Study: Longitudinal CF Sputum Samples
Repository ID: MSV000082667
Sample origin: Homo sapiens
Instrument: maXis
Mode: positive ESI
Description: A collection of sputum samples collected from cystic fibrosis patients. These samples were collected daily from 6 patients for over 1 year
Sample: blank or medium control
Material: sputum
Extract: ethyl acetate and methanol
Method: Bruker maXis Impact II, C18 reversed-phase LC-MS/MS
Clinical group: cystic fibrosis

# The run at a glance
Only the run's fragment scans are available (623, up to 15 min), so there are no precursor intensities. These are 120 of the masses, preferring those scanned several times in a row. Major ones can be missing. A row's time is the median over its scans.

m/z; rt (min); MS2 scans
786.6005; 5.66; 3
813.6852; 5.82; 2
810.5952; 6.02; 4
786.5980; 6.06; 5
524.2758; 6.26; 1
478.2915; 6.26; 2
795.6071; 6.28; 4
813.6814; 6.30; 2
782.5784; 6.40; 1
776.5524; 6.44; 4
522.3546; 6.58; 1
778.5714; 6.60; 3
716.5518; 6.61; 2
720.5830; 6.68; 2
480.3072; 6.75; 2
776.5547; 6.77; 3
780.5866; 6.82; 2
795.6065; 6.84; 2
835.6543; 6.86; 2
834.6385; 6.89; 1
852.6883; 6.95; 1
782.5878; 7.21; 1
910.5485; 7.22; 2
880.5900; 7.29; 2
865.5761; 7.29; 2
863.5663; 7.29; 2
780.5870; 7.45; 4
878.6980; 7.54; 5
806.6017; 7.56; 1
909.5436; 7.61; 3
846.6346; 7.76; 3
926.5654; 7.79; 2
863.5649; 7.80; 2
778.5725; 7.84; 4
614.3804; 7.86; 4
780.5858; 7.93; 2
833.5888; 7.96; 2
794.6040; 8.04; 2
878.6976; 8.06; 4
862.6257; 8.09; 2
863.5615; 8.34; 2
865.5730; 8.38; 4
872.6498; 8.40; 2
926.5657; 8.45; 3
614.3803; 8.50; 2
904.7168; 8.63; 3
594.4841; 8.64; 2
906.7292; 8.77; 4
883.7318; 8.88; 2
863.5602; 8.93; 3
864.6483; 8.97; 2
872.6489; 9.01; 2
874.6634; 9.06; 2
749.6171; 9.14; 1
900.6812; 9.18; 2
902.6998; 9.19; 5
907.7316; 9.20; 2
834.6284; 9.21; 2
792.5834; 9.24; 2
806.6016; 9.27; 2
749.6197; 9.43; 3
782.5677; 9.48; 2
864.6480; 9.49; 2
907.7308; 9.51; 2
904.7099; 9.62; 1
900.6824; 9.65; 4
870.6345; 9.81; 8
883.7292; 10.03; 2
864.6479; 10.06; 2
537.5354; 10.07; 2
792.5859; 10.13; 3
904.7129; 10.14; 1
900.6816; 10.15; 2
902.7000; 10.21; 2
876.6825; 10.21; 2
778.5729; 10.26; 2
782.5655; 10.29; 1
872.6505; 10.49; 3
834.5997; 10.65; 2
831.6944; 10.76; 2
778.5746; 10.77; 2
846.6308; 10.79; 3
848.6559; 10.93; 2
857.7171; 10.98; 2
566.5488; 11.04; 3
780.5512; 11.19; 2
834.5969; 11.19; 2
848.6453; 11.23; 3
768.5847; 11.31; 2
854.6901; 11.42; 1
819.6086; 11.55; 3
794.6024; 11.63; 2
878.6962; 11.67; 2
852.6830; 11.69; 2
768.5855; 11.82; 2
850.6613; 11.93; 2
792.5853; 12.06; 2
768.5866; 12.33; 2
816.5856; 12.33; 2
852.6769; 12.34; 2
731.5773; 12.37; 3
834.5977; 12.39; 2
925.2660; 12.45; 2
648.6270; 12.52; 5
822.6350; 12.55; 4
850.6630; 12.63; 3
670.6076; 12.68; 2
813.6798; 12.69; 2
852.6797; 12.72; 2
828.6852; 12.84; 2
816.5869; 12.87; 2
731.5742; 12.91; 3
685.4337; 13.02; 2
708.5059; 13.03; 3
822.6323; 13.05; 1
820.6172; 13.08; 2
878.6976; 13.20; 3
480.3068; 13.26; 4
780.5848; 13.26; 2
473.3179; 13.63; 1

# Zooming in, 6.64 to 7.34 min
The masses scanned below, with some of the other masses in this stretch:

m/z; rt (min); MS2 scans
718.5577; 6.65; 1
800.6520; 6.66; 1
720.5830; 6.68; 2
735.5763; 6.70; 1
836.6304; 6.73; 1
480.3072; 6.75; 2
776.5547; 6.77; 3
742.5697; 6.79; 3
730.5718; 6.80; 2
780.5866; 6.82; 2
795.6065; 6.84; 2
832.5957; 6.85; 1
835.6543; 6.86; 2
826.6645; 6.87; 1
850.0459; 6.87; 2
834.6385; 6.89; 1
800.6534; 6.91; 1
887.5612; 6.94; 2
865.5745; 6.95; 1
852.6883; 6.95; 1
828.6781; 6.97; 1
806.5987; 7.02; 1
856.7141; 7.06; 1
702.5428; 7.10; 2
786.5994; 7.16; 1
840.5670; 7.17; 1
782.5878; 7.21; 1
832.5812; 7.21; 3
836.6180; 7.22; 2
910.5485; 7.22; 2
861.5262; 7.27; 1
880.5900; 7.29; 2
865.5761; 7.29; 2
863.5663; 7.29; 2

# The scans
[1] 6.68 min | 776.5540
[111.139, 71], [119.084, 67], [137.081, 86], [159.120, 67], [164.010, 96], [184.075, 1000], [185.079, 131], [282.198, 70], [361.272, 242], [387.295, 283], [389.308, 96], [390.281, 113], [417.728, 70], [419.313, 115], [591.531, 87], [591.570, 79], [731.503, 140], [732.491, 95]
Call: Tentative composition C45H79NO7P+.
Peak formulas, by exact mass: 732.491 = C42H71NO7P+ (loss of C3H8) | 731.503 = C43H72O7P+ (loss of C2H7N) | 591.570 = C39H75O3+ | 591.531 = C38H71O4+ | 419.313 = C26H43O4+ | 361.272 = C23H37O3+ | 164.010 = C4H7NO4P+ | 137.081 = C5H13O4+ | 119.084 = C9H11+

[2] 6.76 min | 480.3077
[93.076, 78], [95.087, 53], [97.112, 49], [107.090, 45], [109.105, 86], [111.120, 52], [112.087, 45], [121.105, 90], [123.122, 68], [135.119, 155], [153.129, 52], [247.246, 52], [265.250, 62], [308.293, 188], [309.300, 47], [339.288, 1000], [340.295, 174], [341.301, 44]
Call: lysophosphatidylethanolamine; LPE 18:1; C23H46NO7P; [M+H]+. Double-bond position and branching are not determined.
Peak formulas, by exact mass: 339.288 = C21H39O3+ | 308.293 = C20H38NO+ | 265.250 = C18H33O+

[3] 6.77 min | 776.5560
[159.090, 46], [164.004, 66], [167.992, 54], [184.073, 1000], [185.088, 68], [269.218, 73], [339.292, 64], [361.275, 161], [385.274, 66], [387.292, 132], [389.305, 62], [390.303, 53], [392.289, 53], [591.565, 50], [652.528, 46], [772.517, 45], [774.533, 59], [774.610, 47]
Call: Tentative composition C45H79NO7P+.
Peak formulas, by exact mass: 392.289 = C20H43NO4P+ | 389.305 = C25H41O3+ | 385.274 = C25H37O3+ | 361.275 = C23H37O3+

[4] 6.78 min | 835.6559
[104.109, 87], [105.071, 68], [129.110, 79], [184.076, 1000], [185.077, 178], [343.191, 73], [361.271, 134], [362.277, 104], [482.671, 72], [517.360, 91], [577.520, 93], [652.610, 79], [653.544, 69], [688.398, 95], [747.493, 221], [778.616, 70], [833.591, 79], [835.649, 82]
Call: A weak lead: PS O-39:1, C45H88NO9P, [M+NH4]+.
Peak formulas, by exact mass: 835.649 = C45H92N2O9P+ precursor | 577.520 = C37H69O4+ | 105.071 = C8H9+

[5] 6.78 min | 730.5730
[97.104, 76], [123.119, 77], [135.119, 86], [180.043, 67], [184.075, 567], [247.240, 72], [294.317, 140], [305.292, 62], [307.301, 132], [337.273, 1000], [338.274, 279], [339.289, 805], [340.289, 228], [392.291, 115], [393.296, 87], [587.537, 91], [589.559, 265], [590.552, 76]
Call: Ion formula C41H81NO7P+; adduct and structure open.
Peak formulas, by exact mass: 590.552 = C38H72NO3+ | 589.559 = C39H73O3+ | 587.537 = C39H71O3+ | 393.296 = C24H41O4+ | 339.289 = C21H39O3+ | 337.273 = C21H37O3+ | 307.301 = C21H39O+ | 294.317 = C20H40N+ | 247.240 = C18H31+

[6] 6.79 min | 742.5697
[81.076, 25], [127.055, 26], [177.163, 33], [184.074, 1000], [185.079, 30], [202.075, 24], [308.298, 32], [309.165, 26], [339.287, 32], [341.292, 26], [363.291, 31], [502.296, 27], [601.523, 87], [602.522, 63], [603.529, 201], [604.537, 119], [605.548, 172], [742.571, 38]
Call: [M+H]+ of PC O-34:3, C42H80NO7P (rule-based lipid annotation).
Peak formulas, by exact mass: 742.571 = C42H81NO7P+ precursor | 605.548 = C39H73O4+ | 604.537 = C35H75NO4P+ | 602.522 = C35H73NO4P+ | 601.523 = C39H69O4+

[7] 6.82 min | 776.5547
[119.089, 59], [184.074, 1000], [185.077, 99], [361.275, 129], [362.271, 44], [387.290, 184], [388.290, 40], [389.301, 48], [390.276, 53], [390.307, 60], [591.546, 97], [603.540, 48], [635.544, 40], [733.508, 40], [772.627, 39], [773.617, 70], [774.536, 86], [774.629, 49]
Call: Tentative composition C45H79NO7P+.
Peak formulas, by exact mass: 389.301 = C25H41O3+ | 387.290 = C25H39O3+

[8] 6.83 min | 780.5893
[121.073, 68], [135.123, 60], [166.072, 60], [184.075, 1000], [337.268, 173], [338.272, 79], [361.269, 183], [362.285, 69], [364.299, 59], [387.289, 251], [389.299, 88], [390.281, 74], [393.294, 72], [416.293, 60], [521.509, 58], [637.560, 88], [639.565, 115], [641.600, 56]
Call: Tentative composition C45H83NO7P+. Class: Glycerophospholipids.
Peak formulas, by exact mass: 639.565 = C43H75O3+ | 521.509 = C38H65+ | 387.289 = C25H39O3+ | 362.285 = C26H36N+ | 361.269 = C23H37O3+

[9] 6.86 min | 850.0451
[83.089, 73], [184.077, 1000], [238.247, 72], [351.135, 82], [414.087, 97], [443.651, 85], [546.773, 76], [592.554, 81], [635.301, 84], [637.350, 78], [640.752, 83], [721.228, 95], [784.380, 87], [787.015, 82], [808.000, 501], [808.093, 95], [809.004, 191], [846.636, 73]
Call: Neutral losses: C3H6 to 808.000. No formula scored well. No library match.

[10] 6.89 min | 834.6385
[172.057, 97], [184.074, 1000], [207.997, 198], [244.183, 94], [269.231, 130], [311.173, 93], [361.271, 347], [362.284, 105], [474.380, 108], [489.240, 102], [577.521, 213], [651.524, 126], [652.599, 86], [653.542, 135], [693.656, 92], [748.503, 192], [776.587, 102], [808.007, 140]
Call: Level 4: C49H89NO7P+.
Peak formulas, by exact mass: 776.587 = C46H83NO6P+ (loss of C3H6O) | 693.656 = C48H85O2+ | 577.521 = C37H69O4+ | 361.271 = C23H37O3+

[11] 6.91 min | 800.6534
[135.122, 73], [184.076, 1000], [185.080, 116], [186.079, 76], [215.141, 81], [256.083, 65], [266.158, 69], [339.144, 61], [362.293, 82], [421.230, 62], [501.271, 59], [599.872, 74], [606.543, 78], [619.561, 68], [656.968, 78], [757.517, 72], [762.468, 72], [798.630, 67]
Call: C46H91NO7P+; most likely C46H90NO7P as [M+H]+. No structure assigned.
Peak formulas, by exact mass: 606.543 = C38H72NO4+ | 215.141 = C15H19O+

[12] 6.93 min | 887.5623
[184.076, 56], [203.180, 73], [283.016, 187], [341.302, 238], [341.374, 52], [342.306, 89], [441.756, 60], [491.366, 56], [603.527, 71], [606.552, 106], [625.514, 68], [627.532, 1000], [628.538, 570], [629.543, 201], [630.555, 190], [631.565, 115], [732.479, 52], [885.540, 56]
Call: Likely the lipid PI 38:4 (C47H83O13P, [M+H]+).
Peak formulas, by exact mass: 631.565 = C41H75O4+ | 627.532 = C41H71O4+ | 491.366 = C30H52O3P+ | 341.374 = C23H49O+ | 341.302 = C21H41O3+ | 283.016 = C15H8O4P+ | 203.180 = C15H23+

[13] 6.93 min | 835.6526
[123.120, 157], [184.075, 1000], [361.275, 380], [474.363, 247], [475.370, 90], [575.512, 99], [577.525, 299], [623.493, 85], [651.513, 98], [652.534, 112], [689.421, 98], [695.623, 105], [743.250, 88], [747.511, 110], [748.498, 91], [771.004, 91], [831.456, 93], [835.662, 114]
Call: Likely the lipid PS O-39:1 (C45H88NO9P, [M+NH4]+).
Peak formulas, by exact mass: 575.512 = C34H72O4P+ | 475.370 = C25H51N2O6+

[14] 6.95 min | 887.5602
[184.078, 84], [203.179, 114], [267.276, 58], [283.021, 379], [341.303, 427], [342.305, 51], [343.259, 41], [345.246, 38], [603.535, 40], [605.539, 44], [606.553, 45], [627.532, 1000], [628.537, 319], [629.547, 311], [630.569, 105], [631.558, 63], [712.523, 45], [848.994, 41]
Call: Likely the lipid PI 38:4 (C47H83O13P, [M+H]+). This scan alone may not settle the call.
Peak formulas, by exact mass: 629.547 = C41H73O4+ | 627.532 = C41H71O4+ | 603.535 = C39H71O4+ | 343.259 = C23H35O2+ | 341.303 = C21H41O3+ | 203.179 = C15H23+

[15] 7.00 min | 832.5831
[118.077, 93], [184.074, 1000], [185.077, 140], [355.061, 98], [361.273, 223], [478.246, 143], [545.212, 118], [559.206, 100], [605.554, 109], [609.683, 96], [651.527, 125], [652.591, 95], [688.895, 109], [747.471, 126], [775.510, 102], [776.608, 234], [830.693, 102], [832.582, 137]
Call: phosphatidylcholine; PC 40:7; C48H82NO8P; [M+H]+.
Peak formulas, by exact mass: 832.582 = C48H83NO8P+ precursor | 605.554 = C39H73O4+ | 361.273 = C23H37O3+

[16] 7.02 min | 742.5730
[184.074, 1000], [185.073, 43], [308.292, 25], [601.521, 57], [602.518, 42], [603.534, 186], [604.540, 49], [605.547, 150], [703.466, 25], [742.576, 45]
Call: Level 3: PC O-34:3 | C42H80NO7P | [M+H]+. Sum composition; the individual chains are not resolved.
Peak formulas, by exact mass: 742.576 = C42H81NO7P+ precursor | 605.547 = C39H73O4+ | 603.534 = C39H71O4+ | 601.521 = C39H69O4+

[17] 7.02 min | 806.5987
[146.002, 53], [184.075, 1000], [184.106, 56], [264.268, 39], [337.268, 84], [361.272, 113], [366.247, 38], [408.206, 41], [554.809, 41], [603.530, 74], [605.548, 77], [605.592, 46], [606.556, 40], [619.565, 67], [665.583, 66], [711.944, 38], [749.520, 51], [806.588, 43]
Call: Tentative composition C47H85NO7P+. This scan alone may not settle the call.
Peak formulas, by exact mass: 619.565 = C40H75O4+ | 605.548 = C39H73O4+ | 361.272 = C23H37O3+

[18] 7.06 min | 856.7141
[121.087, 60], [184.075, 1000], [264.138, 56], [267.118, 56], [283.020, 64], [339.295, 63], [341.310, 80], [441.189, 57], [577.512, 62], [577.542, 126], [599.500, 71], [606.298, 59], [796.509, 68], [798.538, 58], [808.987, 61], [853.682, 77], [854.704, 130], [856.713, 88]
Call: A weak lead: PC O-42:2, C50H98NO7P, [M+H]+.
Peak formulas, by exact mass: 856.713 = C50H99NO7P+ precursor | 121.087 = C5H13O3+

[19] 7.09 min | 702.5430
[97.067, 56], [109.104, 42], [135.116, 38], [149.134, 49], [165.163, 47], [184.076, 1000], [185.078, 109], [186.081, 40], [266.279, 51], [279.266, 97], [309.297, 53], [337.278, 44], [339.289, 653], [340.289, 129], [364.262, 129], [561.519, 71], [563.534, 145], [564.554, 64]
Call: Ion formula C39H77NO7P+; adduct and structure open.
Peak formulas, by exact mass: 561.519 = C37H69O3+ | 339.289 = C21H39O3+ | 279.266 = C19H35O+ | 165.163 = C12H21+

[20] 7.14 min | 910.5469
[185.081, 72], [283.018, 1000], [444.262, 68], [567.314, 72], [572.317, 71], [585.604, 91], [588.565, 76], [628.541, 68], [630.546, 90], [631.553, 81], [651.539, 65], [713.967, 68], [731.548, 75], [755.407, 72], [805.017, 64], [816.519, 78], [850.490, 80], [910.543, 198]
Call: A weak lead: PI 38:4, C47H83O13P, [M+Na]+. What was isolated is the M+1 isotope of that ion.

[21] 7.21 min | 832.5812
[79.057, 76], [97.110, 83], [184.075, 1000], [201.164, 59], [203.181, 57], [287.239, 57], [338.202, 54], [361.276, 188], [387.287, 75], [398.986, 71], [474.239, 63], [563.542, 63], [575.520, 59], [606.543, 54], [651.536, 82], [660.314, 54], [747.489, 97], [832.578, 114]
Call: Likely the lipid PC 40:7 (C48H82NO8P, [M+H]+).
Peak formulas, by exact mass: 832.578 = C48H83NO8P+ precursor | 747.489 = C43H72O8P+ (loss of C5H11N) | 606.543 = C38H72NO4+ | 474.239 = C26H37NO5P+ | 387.287 = C25H39O3+ | 201.164 = C15H21+

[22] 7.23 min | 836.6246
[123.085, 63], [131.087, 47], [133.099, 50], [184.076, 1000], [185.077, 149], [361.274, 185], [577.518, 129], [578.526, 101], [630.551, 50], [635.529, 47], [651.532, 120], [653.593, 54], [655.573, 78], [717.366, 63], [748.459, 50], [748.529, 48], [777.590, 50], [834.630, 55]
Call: Tentative composition C47H92KNO6P+. This ion alone may not settle the call.
Peak formulas, by exact mass: 777.590 = C45H87KO5P+ (loss of C2H5NO) | 361.274 = C23H37O3+ | 133.099 = C10H13+ | 131.087 = C10H11+

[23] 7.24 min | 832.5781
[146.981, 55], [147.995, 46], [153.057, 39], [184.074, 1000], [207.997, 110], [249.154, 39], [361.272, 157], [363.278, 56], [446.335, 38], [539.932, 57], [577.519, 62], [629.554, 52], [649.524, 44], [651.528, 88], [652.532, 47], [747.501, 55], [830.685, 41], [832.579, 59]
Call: Likely the lipid PC 40:7 (C48H82NO8P, [M+H]+). This scan alone may not settle the call.
Peak formulas, by exact mass: 832.579 = C48H83NO8P+ precursor | 629.554 = C41H73O4+ | 577.519 = C37H69O4+ | 361.272 = C23H37O3+

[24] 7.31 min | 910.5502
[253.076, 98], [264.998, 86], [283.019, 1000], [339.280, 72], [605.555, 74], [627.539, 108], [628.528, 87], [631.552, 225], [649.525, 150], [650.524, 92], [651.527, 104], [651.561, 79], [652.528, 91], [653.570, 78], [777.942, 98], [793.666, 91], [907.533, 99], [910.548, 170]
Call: A weak lead: PI 38:4, C47H83O13P, [M+Na]+. What was isolated is the M+1 isotope of that ion.

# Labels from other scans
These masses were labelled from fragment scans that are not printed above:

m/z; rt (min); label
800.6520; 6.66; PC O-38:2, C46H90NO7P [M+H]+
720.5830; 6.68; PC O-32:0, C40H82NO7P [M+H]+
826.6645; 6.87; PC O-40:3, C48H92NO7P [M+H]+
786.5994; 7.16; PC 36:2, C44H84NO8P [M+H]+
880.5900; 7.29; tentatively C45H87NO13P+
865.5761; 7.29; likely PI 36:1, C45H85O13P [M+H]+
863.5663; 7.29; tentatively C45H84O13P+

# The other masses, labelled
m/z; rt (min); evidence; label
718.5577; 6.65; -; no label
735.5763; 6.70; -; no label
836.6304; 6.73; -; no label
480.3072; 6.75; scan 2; LPE 18:1, C23H46NO7P [M+H]+
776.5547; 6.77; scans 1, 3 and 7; tentatively C45H79NO7P+
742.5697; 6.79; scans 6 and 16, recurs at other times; PC O-34:3, C42H80NO7P [M+H]+ (perhaps background, or a peak's tail)
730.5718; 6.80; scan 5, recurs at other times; C41H81NO7P+ (perhaps background, or a peak's tail)
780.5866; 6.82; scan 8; tentatively C45H83NO7P+
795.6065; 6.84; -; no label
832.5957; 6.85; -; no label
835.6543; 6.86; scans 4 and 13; likely PS O-39:1, C45H88NO9P [M+NH4]+
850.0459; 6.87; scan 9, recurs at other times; no label (perhaps background, or a peak's tail)
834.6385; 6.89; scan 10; C49H89NO7P+
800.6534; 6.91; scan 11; probably C46H90NO7P [M+H]+
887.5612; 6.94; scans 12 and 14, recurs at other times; likely PI 38:4, C47H83O13P [M+H]+ (perhaps background, or a peak's tail)
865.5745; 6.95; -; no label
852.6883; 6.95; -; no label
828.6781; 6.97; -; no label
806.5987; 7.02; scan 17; tentatively C47H85NO7P+
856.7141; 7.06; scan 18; tentatively PC O-42:2, C50H98NO7P [M+H]+
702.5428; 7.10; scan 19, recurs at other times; C39H77NO7P+ (perhaps background, or a peak's tail)
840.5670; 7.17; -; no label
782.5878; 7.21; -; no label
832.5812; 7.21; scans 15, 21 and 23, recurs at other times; PC 40:7, C48H82NO8P [M+H]+ (perhaps background, or a peak's tail)
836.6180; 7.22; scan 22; tentatively C47H92KNO6P+
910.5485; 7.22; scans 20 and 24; perhaps an isotope peak of C47H83NaO13P+
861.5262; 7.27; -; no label